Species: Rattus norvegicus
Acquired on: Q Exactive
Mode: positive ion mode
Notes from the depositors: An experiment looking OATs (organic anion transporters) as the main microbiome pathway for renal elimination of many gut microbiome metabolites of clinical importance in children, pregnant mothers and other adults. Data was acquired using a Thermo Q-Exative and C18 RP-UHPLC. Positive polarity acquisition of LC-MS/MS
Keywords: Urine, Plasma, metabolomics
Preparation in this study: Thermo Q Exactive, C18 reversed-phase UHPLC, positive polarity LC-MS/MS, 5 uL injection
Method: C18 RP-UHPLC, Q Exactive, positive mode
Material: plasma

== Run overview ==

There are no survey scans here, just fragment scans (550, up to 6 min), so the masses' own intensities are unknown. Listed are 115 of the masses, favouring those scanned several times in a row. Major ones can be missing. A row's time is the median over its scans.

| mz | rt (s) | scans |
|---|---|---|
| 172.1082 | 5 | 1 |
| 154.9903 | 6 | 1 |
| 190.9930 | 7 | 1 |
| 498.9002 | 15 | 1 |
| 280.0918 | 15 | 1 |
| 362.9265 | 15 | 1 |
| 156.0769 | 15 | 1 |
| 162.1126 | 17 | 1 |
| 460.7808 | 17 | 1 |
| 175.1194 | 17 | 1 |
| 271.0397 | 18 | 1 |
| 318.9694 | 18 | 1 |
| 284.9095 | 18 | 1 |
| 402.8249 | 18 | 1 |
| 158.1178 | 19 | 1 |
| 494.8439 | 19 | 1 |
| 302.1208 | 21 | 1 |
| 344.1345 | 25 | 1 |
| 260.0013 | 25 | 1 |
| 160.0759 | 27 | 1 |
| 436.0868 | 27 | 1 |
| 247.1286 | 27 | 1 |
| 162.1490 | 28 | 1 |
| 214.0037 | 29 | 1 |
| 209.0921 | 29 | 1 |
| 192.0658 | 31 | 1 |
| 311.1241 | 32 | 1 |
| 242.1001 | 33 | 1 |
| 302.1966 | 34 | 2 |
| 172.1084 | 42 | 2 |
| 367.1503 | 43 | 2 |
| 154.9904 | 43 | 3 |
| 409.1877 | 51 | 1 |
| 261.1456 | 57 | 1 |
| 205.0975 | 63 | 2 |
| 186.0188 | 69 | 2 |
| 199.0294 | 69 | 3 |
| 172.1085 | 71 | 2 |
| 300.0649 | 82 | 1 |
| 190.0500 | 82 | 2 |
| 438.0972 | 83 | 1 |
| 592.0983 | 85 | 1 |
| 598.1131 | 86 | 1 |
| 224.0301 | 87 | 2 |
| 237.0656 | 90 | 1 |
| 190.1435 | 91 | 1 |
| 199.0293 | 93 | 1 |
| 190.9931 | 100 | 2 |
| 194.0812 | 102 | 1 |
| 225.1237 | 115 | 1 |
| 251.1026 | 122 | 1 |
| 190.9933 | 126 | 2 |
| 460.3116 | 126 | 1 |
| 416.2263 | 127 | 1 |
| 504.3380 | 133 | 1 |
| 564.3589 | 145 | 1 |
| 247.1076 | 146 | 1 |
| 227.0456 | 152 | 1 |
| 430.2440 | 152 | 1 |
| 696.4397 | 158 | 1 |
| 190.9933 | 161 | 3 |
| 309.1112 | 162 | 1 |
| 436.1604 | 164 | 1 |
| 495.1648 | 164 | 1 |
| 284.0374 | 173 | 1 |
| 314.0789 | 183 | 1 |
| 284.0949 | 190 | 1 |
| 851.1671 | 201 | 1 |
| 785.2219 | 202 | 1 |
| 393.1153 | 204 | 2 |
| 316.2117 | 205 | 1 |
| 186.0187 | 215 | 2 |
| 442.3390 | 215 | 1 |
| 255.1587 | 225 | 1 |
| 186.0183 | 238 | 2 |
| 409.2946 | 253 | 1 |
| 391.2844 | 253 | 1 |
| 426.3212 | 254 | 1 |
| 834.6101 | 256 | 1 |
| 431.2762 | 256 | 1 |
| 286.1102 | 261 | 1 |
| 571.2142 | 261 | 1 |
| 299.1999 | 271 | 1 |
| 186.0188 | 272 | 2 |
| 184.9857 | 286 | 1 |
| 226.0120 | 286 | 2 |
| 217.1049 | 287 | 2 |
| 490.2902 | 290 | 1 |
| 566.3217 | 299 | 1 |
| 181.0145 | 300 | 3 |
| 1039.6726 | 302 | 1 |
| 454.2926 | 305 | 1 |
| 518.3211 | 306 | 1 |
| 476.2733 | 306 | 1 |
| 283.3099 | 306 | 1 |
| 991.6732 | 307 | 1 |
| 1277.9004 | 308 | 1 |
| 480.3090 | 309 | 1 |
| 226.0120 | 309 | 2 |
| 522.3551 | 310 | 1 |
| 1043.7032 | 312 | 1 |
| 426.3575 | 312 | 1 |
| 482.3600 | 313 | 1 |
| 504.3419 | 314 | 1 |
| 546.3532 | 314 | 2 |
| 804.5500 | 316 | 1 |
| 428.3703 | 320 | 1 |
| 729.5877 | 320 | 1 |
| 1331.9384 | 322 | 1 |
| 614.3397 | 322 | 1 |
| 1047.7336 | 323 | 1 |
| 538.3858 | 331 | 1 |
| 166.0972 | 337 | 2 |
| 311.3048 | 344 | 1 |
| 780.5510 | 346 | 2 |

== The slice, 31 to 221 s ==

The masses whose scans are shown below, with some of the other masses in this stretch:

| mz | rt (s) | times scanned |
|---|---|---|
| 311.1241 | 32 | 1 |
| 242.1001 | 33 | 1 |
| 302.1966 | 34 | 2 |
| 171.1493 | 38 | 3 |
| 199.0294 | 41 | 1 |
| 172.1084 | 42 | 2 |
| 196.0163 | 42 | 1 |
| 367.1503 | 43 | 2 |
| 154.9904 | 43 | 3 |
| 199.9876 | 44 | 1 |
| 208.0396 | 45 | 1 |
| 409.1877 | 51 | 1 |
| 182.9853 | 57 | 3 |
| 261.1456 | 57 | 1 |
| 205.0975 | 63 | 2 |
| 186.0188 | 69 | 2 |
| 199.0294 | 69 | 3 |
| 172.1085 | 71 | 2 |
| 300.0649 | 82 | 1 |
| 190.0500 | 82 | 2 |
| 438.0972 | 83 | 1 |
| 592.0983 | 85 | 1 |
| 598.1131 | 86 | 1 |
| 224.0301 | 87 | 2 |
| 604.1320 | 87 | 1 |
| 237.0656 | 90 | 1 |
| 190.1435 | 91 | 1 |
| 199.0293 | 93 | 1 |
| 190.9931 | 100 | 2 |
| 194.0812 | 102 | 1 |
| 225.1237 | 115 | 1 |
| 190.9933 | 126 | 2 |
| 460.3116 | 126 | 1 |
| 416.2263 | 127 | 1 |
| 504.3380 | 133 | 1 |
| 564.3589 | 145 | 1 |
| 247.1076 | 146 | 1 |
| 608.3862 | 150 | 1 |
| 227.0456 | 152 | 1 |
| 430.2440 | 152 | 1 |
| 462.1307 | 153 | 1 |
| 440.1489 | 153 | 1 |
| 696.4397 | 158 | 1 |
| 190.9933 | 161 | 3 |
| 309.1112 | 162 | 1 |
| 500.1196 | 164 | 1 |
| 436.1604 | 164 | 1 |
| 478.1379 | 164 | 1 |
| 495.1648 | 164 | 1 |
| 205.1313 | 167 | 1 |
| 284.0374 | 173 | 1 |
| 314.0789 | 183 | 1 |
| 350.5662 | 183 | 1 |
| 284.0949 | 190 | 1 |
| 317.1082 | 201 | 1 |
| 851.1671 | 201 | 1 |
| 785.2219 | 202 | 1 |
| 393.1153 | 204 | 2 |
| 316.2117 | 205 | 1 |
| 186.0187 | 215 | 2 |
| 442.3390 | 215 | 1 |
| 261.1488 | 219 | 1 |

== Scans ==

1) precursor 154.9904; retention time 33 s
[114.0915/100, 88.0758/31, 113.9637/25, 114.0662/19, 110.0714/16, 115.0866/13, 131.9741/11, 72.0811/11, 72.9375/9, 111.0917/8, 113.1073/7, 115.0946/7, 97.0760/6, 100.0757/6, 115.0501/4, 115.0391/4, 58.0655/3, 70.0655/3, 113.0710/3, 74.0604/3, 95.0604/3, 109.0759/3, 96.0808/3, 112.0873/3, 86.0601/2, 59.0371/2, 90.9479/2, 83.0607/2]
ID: Probably not a sample metabolite as such: iron adduct ion, FeC4H7N2O+. A better scan would help confirm this. Confidence 0.90.

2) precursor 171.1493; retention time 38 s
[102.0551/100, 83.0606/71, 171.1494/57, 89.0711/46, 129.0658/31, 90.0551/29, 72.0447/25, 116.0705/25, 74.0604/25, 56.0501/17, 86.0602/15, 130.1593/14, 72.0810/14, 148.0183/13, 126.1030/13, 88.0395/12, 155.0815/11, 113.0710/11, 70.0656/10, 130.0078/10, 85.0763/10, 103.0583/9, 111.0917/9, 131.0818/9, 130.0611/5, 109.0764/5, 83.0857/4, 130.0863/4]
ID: Ion formula C9H19N2O+; adduct and structure open. A better scan would help confirm this.

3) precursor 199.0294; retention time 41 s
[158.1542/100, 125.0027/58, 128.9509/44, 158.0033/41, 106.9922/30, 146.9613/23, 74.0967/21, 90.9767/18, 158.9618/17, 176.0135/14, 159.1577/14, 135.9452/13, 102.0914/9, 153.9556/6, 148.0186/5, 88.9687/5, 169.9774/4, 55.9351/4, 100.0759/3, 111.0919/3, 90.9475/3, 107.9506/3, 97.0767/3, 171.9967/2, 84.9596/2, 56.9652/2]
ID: Probably not a sample metabolite as such: iron adduct ion, FeC7H13NO2+. Confidence 0.97.

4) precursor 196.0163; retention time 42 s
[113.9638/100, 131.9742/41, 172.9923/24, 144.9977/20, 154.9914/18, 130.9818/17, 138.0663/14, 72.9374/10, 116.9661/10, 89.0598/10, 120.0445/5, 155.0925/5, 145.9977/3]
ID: Reads as metal adduct ion. Confidence 0.68.

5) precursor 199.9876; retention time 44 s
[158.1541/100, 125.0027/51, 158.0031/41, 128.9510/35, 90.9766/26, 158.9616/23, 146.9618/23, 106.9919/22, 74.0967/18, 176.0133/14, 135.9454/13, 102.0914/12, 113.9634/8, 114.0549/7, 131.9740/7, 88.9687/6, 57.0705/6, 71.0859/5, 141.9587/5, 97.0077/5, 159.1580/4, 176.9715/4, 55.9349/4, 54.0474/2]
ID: Probably not a sample metabolite as such: iron adduct ion, FeC5H8N2O3+. Confidence 0.93.

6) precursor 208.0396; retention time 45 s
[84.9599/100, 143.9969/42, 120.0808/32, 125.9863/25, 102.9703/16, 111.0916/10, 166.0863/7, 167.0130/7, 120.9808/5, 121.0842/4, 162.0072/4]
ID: Reads as inorganic or metal-containing ion. Confidence 0.80.

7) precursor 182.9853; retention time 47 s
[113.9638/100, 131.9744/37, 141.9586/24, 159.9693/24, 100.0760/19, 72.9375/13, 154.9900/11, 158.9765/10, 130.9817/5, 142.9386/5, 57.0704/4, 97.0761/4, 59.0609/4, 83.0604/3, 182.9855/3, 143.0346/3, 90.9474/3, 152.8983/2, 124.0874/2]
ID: Reads as inorganic or metal-containing ion. Confidence 0.80.

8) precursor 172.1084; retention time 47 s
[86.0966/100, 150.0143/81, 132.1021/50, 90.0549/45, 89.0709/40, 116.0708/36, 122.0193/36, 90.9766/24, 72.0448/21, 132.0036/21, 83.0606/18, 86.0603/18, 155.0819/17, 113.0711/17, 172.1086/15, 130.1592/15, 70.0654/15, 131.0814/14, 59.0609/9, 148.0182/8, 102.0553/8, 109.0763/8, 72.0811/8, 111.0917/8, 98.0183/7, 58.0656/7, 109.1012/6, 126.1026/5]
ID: Best ion formula, uncertain: C7H14N3O2+. Confidence 0.73.
Peak assignments: 172.1086: C7H14N3O2+ (precursor); 155.0819: C7H11N2O2+ loss of NH3; 132.1021: C6H14NO2+ loss of CN2; 131.0814: C5H11N2O2+ loss of C2H3N; 126.1026: C6H12N3+ loss of CH2O2; 116.0708: C5H10NO2+ loss of C2H4N2; 113.0711: C5H9N2O+ loss of C2H5NO; 111.0917: C6H11N2+ loss of CH3NO2; 109.0763: C6H9N2+ loss of CH5NO2; 102.0553: C4H8NO2+ loss of C3H6N2; 90.0549: C3H8NO2+ loss of C4H6N2; 89.0709: C3H9N2O+ loss of C4H5NO; 86.0966: C5H12N+ loss of C2H2N2O2; 86.0603: C4H8NO+ loss of C3H6N2O; 83.0606: C4H7N2+ loss of C3H7NO2; 72.0811: C4H10N+; 72.0448: C3H6NO+; 70.0654: C4H8N+; 59.0609: C2H7N2+; 58.0656: C3H8N+

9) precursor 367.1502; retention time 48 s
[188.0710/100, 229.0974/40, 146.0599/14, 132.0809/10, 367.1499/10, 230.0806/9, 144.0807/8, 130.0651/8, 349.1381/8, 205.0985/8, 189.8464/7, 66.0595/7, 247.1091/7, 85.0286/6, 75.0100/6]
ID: Likely formula C17H22N2O7 ([M+H]+, ion C17H23N2O7+). Confidence 0.97.
Peak assignments: 367.1499: C17H23N2O7+ (precursor); 349.1381: C17H21N2O6+ loss of H2O; 247.1091: C13H15N2O3+; 230.0806: C13H12NO3+; 229.0974: C13H13N2O2+; 188.0710: C11H10NO2+; 146.0599: C9H8NO+; 144.0807: C10H10N+; 132.0809: C9H10N+; 130.0651: C9H8N+; 85.0286: C4H5O2+
Candidates for C17H22N2O7 [M+H]+, with the chance of each: Tryptophan 2-C-mannoside, NC(Cc1c(C2OC(CO)C(O)C(O)C2O)[nH]c2ccccc12)C(=O)O: 11%; 1-beta-D-Glucopyranosyl-L-tryptophan, NC(Cc1cn(C2OC(CO)C(O)C(O)C2O)c2ccccc12)C(=O)O: 6%; not listed: 83%

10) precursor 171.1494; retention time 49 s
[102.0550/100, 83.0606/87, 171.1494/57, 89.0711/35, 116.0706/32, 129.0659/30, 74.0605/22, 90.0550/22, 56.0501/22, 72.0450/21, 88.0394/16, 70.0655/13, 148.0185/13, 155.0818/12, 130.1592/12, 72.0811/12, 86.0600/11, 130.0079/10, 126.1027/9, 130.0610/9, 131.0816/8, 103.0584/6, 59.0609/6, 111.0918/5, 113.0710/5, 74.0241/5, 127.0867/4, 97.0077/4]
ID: Best ion formula, uncertain: C9H19N2O+. The call may need more than this one scan.

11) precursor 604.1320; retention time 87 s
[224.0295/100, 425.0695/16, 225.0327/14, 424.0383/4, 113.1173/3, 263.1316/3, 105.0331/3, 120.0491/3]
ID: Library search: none. Ranked ion formulas (unconfirmed): C24H30NO15S+ 0.43.

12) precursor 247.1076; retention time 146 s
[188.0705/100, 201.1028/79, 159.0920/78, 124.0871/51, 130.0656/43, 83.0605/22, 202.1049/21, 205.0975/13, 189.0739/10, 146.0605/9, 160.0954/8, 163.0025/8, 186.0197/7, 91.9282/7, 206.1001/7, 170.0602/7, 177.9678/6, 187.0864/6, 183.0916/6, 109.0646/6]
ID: Tentative: N-Acetyltryptophan (C13H14N2O3, [M+H]+), CC(O)=NC(Cc1c[nH]c2ccccc12)C(=O)O, or a close isomer. (Organic acids and derivatives > Carboxylic acids and derivatives).
Peak assignments: 205.0975: C11H13N2O2+ loss of C2H2O; 201.1028: C12H13N2O+ loss of CH2O2; 188.0705: C11H10NO2+ loss of C2H5NO; 187.0864: C11H11N2O+ loss of C2H4O2; 183.0916: C12H11N2+ loss of CH2O2 + H2O; 170.0602: C11H8NO+ loss of C2H7NO2; 159.0920: C10H11N2+ loss of C3H4O3; 146.0605: C9H8NO+; 130.0656: C9H8N+

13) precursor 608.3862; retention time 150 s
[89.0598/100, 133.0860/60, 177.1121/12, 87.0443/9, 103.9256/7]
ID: C26H54O14, seen as [M+NH4]+; assigned to HO-PEG13-OH, OCCOCCOCCOCCOCCOCCOCCOCCOCCOCCOCCOCCOCCO. Confidence 0.97. Likely class: Organooxygen compounds.
Peak assignments: 177.1121: C8H17O4+ (*CCOCCOCCOCCO); 133.0860: C6H13O3+ (*CCOCCOCCO); 89.0598: C4H9O2+ (*CCOCCO); 87.0443: C4H7O2+
Candidates for C26H54O14 [M+NH4]+, with the chance of each: HO-PEG13-OH, OCCOCCOCCOCCOCCOCCOCCOCCOCCOCCOCCOCCOCCO: 97%; not listed: 3%

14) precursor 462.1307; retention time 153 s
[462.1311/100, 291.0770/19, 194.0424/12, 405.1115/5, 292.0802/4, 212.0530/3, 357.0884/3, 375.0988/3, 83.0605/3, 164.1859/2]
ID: Likely formula C19H25N3O7S ([M+Na]+, ion C19H25N3NaO7S+). Confidence 0.98. Likely class: Carboxylic acids and derivatives.
Peak assignments: 462.1311: C19H25N3NaO7S+ (precursor); 375.0988: C16H20N2NaO5S+ loss of C3H5NO2; 357.0884: C16H18N2NaO4S+; 194.0424: C7H9NNaO4+; 83.0605: C4H7N2+
Candidates for C19H25N3O7S [M+Na]+, with the chance of each: CC(=O)NC(CCC(=O)NC(CSCc1ccccc1)C(=O)NCC(=O)O)C(=O)O (in silico): 22%; not listed: 78%

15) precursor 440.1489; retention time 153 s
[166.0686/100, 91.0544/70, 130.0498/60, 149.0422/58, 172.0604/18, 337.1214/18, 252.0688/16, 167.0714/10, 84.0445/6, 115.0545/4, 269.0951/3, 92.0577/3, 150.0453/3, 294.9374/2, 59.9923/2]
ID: Appears at about the same time as scan 14, and together they fit one molecule, C19H25N3O7S, as [M+Na]+ there and [M+H]+ here. So this ion is probably C19H26N3O7S+.
Peak assignments: 337.1214: C16H21N2O4S+; 252.0688: C12H14NO3S+; 172.0604: C7H10NO4+; 166.0686: C9H12NS+; 149.0422: C9H9S+; 130.0498: C5H8NO3+; 91.0544: C7H7+; 84.0445: C4H6NO+
Candidates for C19H25N3O7S [M+H]+, with the chance of each: CC(=O)NC(CCC(=O)NC(CSCc1ccccc1)C(=O)NCC(=O)O)C(=O)O (in silico): 22%; not listed: 78%

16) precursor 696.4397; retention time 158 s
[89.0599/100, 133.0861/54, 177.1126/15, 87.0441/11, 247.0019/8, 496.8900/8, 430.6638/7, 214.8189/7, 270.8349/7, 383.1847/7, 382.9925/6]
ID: [M+NH4]+ of C30H62O16, probably HO-PEG15-OH, OCCOCCOCCOCCOCCOCCOCCOCCOCCOCCOCCOCCOCCOCCOCCO. Confidence 0.87. Likely class: Organooxygen compounds.
Peak assignments: 177.1126: C8H17O4+ (*CCOCCOCCOCCO); 133.0861: C6H13O3+ (*CCOCCOCCO); 89.0599: C4H9O2+ (*CCOCCO); 87.0441: C4H7O2+
Candidates for C30H62O16 [M+NH4]+, with the chance of each: HO-PEG15-OH, OCCOCCOCCOCCOCCOCCOCCOCCOCCOCCOCCOCCOCCOCCOCCO: 87%; not listed: 13%

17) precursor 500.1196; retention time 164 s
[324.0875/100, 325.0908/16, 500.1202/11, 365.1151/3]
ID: Likely formula C19H27NO11S ([M+Na]+, ion C19H27NNaO11S+). Confidence 0.91. Likely class: Organooxygen compounds. This ion alone may not settle the call.
Peak assignments: 500.1202: C19H27NNaO11S+ (precursor); 324.0875: C13H19NNaO5S+

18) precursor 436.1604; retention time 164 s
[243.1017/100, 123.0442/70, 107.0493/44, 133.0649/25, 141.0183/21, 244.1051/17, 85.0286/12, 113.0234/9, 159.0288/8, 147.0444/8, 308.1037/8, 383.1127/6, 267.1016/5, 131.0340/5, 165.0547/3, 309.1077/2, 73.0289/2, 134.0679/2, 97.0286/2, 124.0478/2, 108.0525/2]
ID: Likely formula C21H22O9 ([M+NH4]+, ion C21H26NO9+). Confidence 0.99. Likely class: Isoflavonoids.
Peak assignments: 383.1127: C21H19O7+ loss of 2 H2O + NH3; 267.1016: C17H15O3+; 243.1017: C15H15O3+; 159.0288: C6H7O5+; 147.0444: C9H7O2+; 141.0183: C6H5O4+; 133.0649: C9H9O+; 131.0340: C5H7O4+; 123.0442: C7H7O2+; 113.0234: C5H5O3+; 107.0493: C7H7O+; 85.0286: C4H5O2+
Candidates for C21H22O9 [M+NH4]+, with the chance of each: Equol 7-O-glucuronide, O=C(O)C1OC(Oc2ccc3c(c2)OCC(c2ccc(O)cc2)C3)C(O)C(O)C1O: 27%; Equol 4'-O-glucuronide, O=C(O)C1OC(Oc2ccc(C3COc4cc(O)ccc4C3)cc2)C(O)C(O)C1O: 9%; not listed: 64%

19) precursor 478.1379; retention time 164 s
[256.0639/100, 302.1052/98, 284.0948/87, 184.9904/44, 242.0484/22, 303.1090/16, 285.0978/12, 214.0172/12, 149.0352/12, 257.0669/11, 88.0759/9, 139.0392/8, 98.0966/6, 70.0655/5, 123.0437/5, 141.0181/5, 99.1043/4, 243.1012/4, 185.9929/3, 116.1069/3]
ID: Appears at about the same time as scan 17, and together they fit one molecule, C19H27NO11S, as [M+Na]+ there and [M+H]+ here. The ion is then C19H28NO11S+.
Peak assignments: 302.1052: C13H20NO5S+; 284.0948: C13H18NO4S+; 256.0639: C11H14NO4S+; 242.0484: C10H12NO4S+; 214.0172: C8H8NO4S+; 184.9904: C7H5O4S+; 141.0181: C6H5O4+; 139.0392: C7H7O3+; 123.0437: C7H7O2+; 98.0966: C6H12N+; 88.0759: C4H10NO+; 70.0655: C4H8N+
Candidates for C19H27NO11S [M+H]+, with the chance of each: CCCN(CCCOC1OC(C(=O)O)C(O)C(O)C1O)S(=O)(=O)c1ccc(C(=O)O)cc1 (in silico): 20%; CCCN(CCCO)S(=O)(=O)c1ccc(C(=O)OC2OC(C(=O)O)C(O)C(O)C2O)cc1 (in silico): 3%; not listed: 77%

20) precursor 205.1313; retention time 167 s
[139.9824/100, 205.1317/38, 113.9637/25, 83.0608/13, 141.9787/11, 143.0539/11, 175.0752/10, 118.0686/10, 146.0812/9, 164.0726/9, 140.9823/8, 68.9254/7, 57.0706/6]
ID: Ion formula C10H18N2NaO+; adduct and structure open. This ion alone may not settle the call. Much of the strong signal is not assigned to this ion.

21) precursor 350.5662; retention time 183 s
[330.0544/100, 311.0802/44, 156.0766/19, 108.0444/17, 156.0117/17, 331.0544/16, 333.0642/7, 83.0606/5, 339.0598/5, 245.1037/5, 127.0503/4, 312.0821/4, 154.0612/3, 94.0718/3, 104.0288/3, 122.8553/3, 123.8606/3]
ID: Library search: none. Formula: undetermined. Fragments with one fitting formula: 108.0444 C6H6NO+, 83.0606 C4H7N2+.

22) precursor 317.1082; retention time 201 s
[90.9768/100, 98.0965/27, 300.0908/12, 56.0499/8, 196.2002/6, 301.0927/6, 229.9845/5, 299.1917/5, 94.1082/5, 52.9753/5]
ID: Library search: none. Formula: undetermined. Fragments with one fitting formula: 98.0965 C6H12N+, 56.0499 C3H6N+.

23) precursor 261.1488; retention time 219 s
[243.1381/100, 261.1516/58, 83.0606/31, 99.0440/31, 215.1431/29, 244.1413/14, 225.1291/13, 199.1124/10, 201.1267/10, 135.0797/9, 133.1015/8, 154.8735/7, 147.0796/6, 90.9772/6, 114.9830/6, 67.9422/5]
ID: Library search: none. Formula: undetermined. Losses from the precursor: H2O to 243.1381, 2 H2O to 225.1291, CH2O2 to 215.1431. Fragments with one fitting formula: 133.1015 C10H13+, 83.0606 C4H7N2+.

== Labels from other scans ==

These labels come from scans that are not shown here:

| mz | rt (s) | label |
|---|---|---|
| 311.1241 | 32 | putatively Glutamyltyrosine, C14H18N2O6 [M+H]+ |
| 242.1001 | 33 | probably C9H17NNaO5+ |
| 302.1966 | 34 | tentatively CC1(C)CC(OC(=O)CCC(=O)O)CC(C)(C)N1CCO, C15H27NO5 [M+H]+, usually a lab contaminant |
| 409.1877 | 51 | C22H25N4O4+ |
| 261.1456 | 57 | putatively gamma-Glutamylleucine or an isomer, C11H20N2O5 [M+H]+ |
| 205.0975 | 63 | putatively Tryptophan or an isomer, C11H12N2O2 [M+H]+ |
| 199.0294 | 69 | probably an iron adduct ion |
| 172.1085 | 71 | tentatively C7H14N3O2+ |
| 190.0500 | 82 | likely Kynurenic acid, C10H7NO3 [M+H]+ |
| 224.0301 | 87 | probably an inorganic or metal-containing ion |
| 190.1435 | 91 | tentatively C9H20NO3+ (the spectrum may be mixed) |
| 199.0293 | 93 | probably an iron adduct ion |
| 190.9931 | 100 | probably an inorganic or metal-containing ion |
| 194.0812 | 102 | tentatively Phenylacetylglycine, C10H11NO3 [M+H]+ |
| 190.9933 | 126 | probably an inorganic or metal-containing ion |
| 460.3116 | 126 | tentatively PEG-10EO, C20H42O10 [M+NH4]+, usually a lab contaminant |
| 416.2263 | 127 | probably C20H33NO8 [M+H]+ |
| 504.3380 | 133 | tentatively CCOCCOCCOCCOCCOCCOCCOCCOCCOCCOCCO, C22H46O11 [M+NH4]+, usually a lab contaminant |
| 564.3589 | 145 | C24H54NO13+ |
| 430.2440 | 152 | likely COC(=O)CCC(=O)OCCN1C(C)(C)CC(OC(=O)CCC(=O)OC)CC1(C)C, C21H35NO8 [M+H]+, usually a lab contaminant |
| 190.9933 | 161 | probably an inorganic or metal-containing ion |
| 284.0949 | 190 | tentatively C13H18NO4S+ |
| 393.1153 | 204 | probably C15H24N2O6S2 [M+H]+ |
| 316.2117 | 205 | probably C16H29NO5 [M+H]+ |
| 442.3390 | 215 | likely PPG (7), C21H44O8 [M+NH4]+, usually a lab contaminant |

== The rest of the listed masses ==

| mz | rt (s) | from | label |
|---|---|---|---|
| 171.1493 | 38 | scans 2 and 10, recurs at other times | probably C9H19N2O+ (perhaps background, or a peak's tail) |
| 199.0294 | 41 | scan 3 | probably an iron adduct ion |
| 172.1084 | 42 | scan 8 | tentatively C7H14N3O2+ |
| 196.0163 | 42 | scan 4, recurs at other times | probably a metal adduct ion (perhaps background, or a peak's tail) |
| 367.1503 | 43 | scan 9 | probably C17H22N2O7 [M+H]+ |
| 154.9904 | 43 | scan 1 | probably an iron adduct ion |
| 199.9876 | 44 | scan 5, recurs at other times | probably an iron adduct ion (perhaps background, or a peak's tail) |
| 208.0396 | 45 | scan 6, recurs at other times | probably an inorganic or metal-containing ion (perhaps background, or a peak's tail) |
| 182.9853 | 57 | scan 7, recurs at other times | probably an inorganic or metal-containing ion (perhaps background, or a peak's tail) |
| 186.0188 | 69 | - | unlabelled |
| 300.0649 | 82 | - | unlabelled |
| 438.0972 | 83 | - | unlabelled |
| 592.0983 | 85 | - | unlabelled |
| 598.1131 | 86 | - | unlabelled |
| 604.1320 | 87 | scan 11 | unlabelled |
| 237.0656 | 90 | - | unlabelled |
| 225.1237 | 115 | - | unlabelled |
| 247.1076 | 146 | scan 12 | tentatively N-Acetyltryptophan or an isomer, C13H14N2O3 [M+H]+ |
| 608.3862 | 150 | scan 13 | HO-PEG13-OH, C26H54O14 [M+NH4]+, usually a lab contaminant |
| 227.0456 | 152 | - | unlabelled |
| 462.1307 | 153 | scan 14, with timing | probably [M+Na]+ of the molecule that gives 440.1489 (C19H25N3O7S) |
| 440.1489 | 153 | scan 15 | probably C19H25N3O7S [M+H]+ |
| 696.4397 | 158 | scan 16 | likely HO-PEG15-OH, C30H62O16 [M+NH4]+, usually a lab contaminant |
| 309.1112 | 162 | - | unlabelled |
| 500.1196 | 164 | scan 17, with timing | probably [M+Na]+ of the molecule that gives 478.1379 (C19H27NO11S) |
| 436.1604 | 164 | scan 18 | probably C21H22O9 [M+NH4]+ |
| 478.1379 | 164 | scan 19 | probably C19H27NO11S [M+H]+ |
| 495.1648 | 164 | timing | probably [M+NH4]+ of the molecule that gives 478.1379 (C19H27NO11S) |
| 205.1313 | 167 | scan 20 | probably C10H18N2NaO+ (the spectrum may be mixed) |
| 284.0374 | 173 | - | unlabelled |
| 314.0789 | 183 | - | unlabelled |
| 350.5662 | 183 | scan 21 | unlabelled |
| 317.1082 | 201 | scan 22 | unlabelled |
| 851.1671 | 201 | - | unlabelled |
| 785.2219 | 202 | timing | probably [2M+H]+ of the molecule that gives 393.1153 (C15H24N2O6S2) |
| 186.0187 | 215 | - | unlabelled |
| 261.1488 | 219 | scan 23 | unlabelled |

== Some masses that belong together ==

- At 153 s, 2 masses probably come from one molecule, C19H25N3O7S: 440.1489 [M+H]+ and 462.1307 [M+Na]+.
- At 164 s, 3 masses probably come from one molecule, C19H27NO11S: 478.1379 [M+H]+, 500.1196 [M+Na]+ and 495.1648 [M+NH4]+.
- At 204 s, 2 masses probably come from one molecule, C15H24N2O6S2: 393.1153 [M+H]+ and 785.2219 [2M+H]+.